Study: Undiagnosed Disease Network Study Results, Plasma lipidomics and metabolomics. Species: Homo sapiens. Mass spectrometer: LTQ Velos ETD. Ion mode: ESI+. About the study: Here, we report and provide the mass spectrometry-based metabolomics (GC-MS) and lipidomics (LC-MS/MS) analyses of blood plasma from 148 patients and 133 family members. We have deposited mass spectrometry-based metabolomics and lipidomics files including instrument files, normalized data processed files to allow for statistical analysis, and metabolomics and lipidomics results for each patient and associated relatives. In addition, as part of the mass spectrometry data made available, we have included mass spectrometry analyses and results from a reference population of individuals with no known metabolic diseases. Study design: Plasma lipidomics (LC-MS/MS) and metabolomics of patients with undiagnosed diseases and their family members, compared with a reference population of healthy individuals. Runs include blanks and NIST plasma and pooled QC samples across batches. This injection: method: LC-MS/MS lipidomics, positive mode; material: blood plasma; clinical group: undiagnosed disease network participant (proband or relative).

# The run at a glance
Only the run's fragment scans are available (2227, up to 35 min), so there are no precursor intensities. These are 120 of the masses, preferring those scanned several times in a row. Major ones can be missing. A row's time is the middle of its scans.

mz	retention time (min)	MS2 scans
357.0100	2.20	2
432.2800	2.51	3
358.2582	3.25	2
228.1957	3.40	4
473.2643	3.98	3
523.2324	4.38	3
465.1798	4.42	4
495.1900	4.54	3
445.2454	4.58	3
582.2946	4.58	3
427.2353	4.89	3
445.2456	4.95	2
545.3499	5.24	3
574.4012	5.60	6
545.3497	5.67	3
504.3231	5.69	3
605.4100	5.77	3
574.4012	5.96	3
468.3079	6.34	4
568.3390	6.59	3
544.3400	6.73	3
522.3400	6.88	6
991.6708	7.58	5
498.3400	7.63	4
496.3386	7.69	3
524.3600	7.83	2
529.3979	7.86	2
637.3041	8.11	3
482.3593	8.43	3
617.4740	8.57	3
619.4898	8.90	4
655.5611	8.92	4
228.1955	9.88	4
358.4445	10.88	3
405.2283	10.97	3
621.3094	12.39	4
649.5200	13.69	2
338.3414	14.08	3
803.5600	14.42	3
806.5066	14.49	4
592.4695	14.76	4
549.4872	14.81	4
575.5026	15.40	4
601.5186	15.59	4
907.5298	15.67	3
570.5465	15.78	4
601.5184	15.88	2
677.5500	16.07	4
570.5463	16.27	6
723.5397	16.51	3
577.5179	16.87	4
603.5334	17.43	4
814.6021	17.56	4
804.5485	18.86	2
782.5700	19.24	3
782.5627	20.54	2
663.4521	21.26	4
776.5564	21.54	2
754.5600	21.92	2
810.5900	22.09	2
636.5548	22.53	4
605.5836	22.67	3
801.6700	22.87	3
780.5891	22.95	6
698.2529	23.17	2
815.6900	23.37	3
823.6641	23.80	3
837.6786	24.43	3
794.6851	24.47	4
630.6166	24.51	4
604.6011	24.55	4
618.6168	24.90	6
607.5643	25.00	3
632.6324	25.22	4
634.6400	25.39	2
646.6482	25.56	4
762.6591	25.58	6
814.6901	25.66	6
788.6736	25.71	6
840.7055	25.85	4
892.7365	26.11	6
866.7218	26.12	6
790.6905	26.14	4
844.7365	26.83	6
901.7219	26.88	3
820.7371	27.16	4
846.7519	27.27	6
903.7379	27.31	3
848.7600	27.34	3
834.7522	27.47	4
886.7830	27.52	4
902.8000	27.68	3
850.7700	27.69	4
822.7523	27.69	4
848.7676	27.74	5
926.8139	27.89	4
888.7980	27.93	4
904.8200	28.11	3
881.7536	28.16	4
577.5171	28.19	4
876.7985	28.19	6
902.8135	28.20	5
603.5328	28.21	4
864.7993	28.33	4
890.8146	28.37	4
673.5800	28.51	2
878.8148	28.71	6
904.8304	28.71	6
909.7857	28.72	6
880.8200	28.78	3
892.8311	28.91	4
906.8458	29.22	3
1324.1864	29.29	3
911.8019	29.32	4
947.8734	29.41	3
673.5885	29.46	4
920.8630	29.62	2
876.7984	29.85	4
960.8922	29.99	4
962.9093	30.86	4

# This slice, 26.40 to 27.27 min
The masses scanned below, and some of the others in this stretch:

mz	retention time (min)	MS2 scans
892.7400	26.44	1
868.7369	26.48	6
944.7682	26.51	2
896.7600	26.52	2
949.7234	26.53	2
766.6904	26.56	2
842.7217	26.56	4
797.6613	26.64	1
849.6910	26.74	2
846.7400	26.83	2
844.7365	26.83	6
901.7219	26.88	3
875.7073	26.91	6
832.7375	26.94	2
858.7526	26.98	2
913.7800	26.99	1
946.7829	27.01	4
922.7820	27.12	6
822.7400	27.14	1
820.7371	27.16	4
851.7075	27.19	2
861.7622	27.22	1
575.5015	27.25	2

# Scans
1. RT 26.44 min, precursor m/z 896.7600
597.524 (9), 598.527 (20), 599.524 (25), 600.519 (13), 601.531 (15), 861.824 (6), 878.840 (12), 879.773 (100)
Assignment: Tentative composition C57H100NO6+. The selected precursor is its M+2 isotope peak.

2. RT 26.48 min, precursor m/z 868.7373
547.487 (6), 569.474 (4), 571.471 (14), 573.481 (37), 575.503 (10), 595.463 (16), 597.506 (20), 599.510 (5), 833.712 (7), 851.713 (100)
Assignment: Tentative composition C55H98NO6+.
Assigned peaks: 851.713 C55H95O6+ (NH3 lost); 597.506 C36H69O6+; 575.503 C37H67O4+; 571.471 C37H63O4+; 547.487 C39H63O+

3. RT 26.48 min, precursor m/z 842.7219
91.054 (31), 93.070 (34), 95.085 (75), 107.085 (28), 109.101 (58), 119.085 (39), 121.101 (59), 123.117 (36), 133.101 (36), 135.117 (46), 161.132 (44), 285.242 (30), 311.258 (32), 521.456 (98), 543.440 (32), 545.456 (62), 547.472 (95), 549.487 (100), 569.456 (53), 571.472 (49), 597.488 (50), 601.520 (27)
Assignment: [M+NH4]+ of TG 50:5, C53H92O6 (rule-based lipid annotation).
Assigned peaks: 601.520 C39H69O4+; 597.488 C39H65O4+; 571.472 C37H63O4+; 569.456 C37H61O4+; 549.487 C35H65O4+; 547.472 C35H63O4+; 545.456 C35H61O4+; 543.440 C35H59O4+; 521.456 C33H61O4+; 311.258 C19H35O3+; 285.242 C17H33O3+; 161.132 C12H17+; 135.117 C10H15+; 133.101 C10H13+; 123.117 C9H15+; 121.101 C9H13+; 119.085 C9H11+; 109.101 C8H13+; 107.085 C8H11+; 95.085 C7H11+; 93.070 C7H9+; 91.054 C7H7+

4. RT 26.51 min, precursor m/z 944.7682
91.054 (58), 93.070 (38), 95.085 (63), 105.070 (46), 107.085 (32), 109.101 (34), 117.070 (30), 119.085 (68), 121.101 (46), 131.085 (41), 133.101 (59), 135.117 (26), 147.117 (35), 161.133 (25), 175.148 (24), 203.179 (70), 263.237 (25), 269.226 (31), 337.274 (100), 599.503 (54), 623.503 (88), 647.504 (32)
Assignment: Lipid: TG 58:10 (C61H98O6, [M+NH4]+).
Assigned peaks: 647.504 C43H67O4+; 623.503 C41H67O4+; 599.503 C39H67O4+; 337.274 C21H37O3+; 269.226 C20H29+; 263.237 C18H31O+; 203.179 C15H23+; 175.148 C13H19+; 161.133 C12H17+; 147.117 C11H15+; 135.117 C10H15+; 133.101 C10H13+; 131.085 C10H11+; 121.101 C9H13+; 119.085 C9H11+; 117.070 C9H9+; 109.101 C8H13+; 107.085 C8H11+; 105.070 C8H9+; 95.085 C7H11+; 93.070 C7H9+; 91.054 C7H7+

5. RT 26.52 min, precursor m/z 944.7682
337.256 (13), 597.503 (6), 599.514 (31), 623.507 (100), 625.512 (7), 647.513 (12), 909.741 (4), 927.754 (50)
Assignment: Tentative composition C61H102NO6+. This scan alone may not settle the call.
Assigned peaks: 647.513 C39H69NO6+•; 623.507 C44H65NO+•; 597.503 C43H65O+

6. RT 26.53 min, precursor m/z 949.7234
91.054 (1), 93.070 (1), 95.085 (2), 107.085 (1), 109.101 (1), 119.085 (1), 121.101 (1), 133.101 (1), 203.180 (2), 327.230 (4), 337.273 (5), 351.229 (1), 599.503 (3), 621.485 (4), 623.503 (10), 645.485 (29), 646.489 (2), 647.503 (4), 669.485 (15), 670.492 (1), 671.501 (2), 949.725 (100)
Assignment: Appears at about the same time as scan 4, and the two masses fit one molecule, C61H98O6, as [M+NH4]+ there and [M+Na]+ here. The ion is then C61H98NaO6+.
Assigned peaks: 949.725 C61H98NaO6+ precursor; 623.503 C41H67O4+; 599.503 C39H67O4+; 351.229 C22H32NaO2+; 337.273 C21H37O3+; 327.230 C20H32NaO2+; 203.180 C15H23+; 133.101 C10H13+; 121.101 C9H13+; 119.085 C9H11+; 109.101 C8H13+; 107.085 C8H11+; 95.085 C7H11+; 93.070 C7H9+; 91.054 C7H7+

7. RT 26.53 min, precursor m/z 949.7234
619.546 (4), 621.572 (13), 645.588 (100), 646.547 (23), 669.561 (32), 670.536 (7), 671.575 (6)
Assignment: Elutes with scan 4, and together they fit one molecule, C61H98O6, as [M+NH4]+ there and [M+Na]+ here. That would make the ion C61H98NaO6+.

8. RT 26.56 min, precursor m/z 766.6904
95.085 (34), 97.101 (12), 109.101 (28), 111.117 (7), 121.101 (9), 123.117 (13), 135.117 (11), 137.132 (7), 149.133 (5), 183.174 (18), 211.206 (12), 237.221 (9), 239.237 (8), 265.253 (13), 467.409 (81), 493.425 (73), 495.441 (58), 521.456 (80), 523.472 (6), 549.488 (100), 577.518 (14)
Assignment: Level 3: TG 44:1 | C47H88O6 | [M+NH4]+.
Assigned peaks: 577.518 C37H69O4+ (C10H23NO2 lost); 549.488 C35H65O4+; 523.472 C33H63O4+; 521.456 C33H61O4+; 495.441 C31H59O4+; 493.425 C31H57O4+; 467.409 C29H55O4+; 265.253 C18H33O+; 239.237 C16H31O+; 237.221 C16H29O+; 211.206 C14H27O+; 183.174 C12H23O+; 149.133 C11H17+; 137.132 C10H17+; 135.117 C10H15+; 123.117 C9H15+; 121.101 C9H13+; 111.117 C8H15+; 109.101 C8H13+; 97.101 C7H13+; 95.085 C7H11+

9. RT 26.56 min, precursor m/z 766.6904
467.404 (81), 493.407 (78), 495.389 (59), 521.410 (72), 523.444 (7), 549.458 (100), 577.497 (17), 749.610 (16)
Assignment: Tentative composition C47H92NO6+. Much of the strong signal is not assigned to this ion.

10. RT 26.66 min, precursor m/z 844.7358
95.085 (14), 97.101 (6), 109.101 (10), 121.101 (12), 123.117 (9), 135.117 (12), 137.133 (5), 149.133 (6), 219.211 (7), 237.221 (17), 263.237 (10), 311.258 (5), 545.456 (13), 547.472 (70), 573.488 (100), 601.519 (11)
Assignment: [M+NH4]+ of TG 50:4, C53H94O6 (rule-based lipid annotation).
Assigned peaks: 601.519 C39H69O4+; 573.488 C37H65O4+; 547.472 C35H63O4+; 545.456 C35H61O4+; 311.258 C19H35O3+; 263.237 C18H31O+; 237.221 C16H29O+; 219.211 C16H27+; 149.133 C11H17+; 137.133 C10H17+; 135.117 C10H15+; 123.117 C9H15+; 121.101 C9H13+; 109.101 C8H13+; 97.101 C7H13+; 95.085 C7H11+

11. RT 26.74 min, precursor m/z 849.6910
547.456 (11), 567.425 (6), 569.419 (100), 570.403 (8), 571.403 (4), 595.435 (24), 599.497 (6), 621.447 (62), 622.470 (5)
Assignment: Tentative composition C53H94NaO6+.
Assigned peaks: 621.447 C38H62NaO5+; 595.435 C36H60NaO5+

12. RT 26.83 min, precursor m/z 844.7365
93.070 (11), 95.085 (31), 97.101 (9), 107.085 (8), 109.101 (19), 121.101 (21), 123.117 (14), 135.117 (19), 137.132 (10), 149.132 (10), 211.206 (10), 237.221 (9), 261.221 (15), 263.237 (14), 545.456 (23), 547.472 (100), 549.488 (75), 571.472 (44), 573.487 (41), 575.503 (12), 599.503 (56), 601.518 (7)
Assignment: triacylglycerol; TG 50:4; C53H94O6; [M+NH4]+.
Assigned peaks: 601.518 C39H69O4+; 599.503 C39H67O4+; 575.503 C37H67O4+; 573.487 C37H65O4+; 571.472 C37H63O4+; 549.488 C35H65O4+; 547.472 C35H63O4+; 545.456 C35H61O4+; 263.237 C18H31O+; 261.221 C18H29O+; 237.221 C16H29O+; 211.206 C14H27O+; 149.132 C11H17+; 137.132 C10H17+; 135.117 C10H15+; 123.117 C9H15+; 121.101 C9H13+; 109.101 C8H13+; 107.085 C8H11+; 97.101 C7H13+; 95.085 C7H11+; 93.070 C7H9+

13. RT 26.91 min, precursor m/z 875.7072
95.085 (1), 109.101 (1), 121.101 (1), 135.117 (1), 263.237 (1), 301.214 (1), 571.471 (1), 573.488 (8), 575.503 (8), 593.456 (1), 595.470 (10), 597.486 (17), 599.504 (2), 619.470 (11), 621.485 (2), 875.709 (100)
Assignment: Ion C55H96NaO6+, likely [M+Na]+ of C55H96O6; structure open. Class: Glycerolipids.
Assigned peaks: 875.709 C55H96NaO6+ precursor; 619.470 C39H64NaO4+; 599.504 C39H67O4+; 573.488 C37H65O4+; 301.214 C18H30NaO2+; 263.237 C18H31O+; 135.117 C10H15+; 121.101 C9H13+; 109.101 C8H13+; 95.085 C7H11+

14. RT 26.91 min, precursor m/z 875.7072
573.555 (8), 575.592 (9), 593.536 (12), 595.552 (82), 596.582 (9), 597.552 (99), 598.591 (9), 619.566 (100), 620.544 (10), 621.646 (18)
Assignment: The ion is C55H96NaO6+. This scan alone may not settle the call.

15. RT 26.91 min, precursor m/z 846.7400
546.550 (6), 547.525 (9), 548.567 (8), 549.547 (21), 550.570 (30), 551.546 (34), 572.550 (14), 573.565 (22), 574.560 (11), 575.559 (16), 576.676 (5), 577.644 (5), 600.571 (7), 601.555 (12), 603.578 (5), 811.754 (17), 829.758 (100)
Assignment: Tentative composition C53H98NO6+. The selected precursor is its M+2 isotope peak.

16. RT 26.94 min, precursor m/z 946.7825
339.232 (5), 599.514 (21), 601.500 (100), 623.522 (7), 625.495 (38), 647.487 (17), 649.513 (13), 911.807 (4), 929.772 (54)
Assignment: Tentative composition C61H104NO6+.

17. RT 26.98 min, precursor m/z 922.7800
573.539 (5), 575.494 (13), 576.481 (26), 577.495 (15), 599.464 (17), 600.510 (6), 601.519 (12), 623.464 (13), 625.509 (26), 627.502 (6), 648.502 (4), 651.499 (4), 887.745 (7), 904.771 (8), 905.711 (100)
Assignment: Tentative composition C59H104NO6+.

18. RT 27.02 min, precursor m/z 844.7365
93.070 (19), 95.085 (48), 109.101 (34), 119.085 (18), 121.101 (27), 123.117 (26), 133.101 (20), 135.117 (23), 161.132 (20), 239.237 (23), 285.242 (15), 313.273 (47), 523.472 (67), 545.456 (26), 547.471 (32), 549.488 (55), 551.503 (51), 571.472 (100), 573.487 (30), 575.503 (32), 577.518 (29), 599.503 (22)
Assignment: triacylglycerol; TG 50:4; C53H94O6; [M+NH4]+. Only the total of carbons and double bonds is known.
Assigned peaks: 599.503 C39H67O4+; 577.518 C37H69O4+; 575.503 C37H67O4+; 573.487 C37H65O4+; 571.472 C37H63O4+; 551.503 C35H67O4+; 549.488 C35H65O4+; 547.471 C35H63O4+; 545.456 C35H61O4+; 523.472 C33H63O4+; 313.273 C19H37O3+; 285.242 C17H33O3+; 239.237 C16H31O+; 161.132 C12H17+; 135.117 C10H15+; 133.101 C10H13+; 123.117 C9H15+; 121.101 C9H13+; 119.085 C9H11+; 109.101 C8H13+; 95.085 C7H11+; 93.070 C7H9+

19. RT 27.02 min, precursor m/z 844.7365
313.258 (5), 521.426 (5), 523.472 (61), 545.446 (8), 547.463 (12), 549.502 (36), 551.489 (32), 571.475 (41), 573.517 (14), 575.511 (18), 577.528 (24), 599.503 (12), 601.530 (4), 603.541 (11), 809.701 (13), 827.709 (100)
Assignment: The ion is C53H98NO6+. Class: Glycerolipids.
Assigned peaks: 827.709 C53H95O6+ (NH3 lost); 809.701 C53H93O5+ (H2O + NH3 lost); 599.503 C39H67O4+; 523.472 C33H63O4+

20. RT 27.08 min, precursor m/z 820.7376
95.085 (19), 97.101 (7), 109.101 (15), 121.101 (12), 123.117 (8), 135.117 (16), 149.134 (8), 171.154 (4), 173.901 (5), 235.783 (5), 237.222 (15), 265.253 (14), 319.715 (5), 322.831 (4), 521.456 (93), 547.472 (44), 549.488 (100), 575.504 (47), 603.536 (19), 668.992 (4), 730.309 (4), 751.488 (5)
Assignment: Lipid: TG 48:2 (C51H94O6, [M+NH4]+).
Assigned peaks: 603.536 C39H71O4+; 575.504 C37H67O4+; 549.488 C35H65O4+; 547.472 C35H63O4+; 521.456 C33H61O4+; 265.253 C18H33O+; 237.222 C16H29O+; 135.117 C10H15+; 123.117 C9H15+; 121.101 C9H13+; 109.101 C8H13+; 97.101 C7H13+; 95.085 C7H11+

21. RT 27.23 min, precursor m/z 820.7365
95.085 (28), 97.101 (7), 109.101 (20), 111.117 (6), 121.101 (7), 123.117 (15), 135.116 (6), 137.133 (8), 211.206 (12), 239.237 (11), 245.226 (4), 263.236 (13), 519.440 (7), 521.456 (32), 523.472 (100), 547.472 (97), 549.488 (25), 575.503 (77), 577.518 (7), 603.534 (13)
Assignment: Lipid: TG 48:2 (C51H94O6, [M+NH4]+). Sum composition; the individual chains are not resolved.
Assigned peaks: 603.534 C39H71O4+; 577.518 C37H69O4+; 575.503 C37H67O4+; 549.488 C35H65O4+; 547.472 C35H63O4+; 523.472 C33H63O4+; 521.456 C33H61O4+; 519.440 C33H59O4+; 263.236 C18H31O+; 245.226 C18H29+; 239.237 C16H31O+; 211.206 C14H27O+; 137.133 C10H17+; 135.116 C10H15+; 123.117 C9H15+; 121.101 C9H13+; 111.117 C8H15+; 109.101 C8H13+; 97.101 C7H13+; 95.085 C7H11+

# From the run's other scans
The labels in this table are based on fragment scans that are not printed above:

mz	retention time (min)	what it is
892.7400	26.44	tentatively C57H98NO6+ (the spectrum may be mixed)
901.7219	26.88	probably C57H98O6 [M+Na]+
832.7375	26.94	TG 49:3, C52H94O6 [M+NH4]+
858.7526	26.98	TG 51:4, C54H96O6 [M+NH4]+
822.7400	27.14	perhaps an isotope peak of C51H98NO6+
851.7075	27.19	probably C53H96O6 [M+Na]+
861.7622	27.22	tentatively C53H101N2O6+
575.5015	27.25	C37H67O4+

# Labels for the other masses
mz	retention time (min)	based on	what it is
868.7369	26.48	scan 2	tentatively C55H98NO6+
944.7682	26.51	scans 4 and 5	TG 58:10, C61H98O6 [M+NH4]+
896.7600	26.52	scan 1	perhaps an isotope peak of C57H100NO6+
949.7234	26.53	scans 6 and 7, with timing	probably [M+Na]+ of the molecule that gives 944.7682 (TG 58:10)
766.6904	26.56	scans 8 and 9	TG 44:1, C47H88O6 [M+NH4]+
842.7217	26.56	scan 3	TG 50:5, C53H92O6 [M+NH4]+
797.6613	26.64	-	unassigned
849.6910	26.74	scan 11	tentatively C53H94NaO6+
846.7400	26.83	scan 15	perhaps an isotope peak of C53H98NO6+
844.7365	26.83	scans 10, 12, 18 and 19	TG 50:4, C53H94O6 [M+NH4]+
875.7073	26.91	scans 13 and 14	probably C55H96O6 [M+Na]+
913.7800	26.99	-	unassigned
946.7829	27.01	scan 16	tentatively C61H104NO6+
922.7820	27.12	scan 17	tentatively C59H104NO6+
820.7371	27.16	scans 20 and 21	TG 48:2, C51H94O6 [M+NH4]+

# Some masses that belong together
- At 26.51 min, 2 masses probably come from one molecule, TG 58:10 (C61H98O6): 944.7682 [M+NH4]+ and 949.7234 [M+Na]+.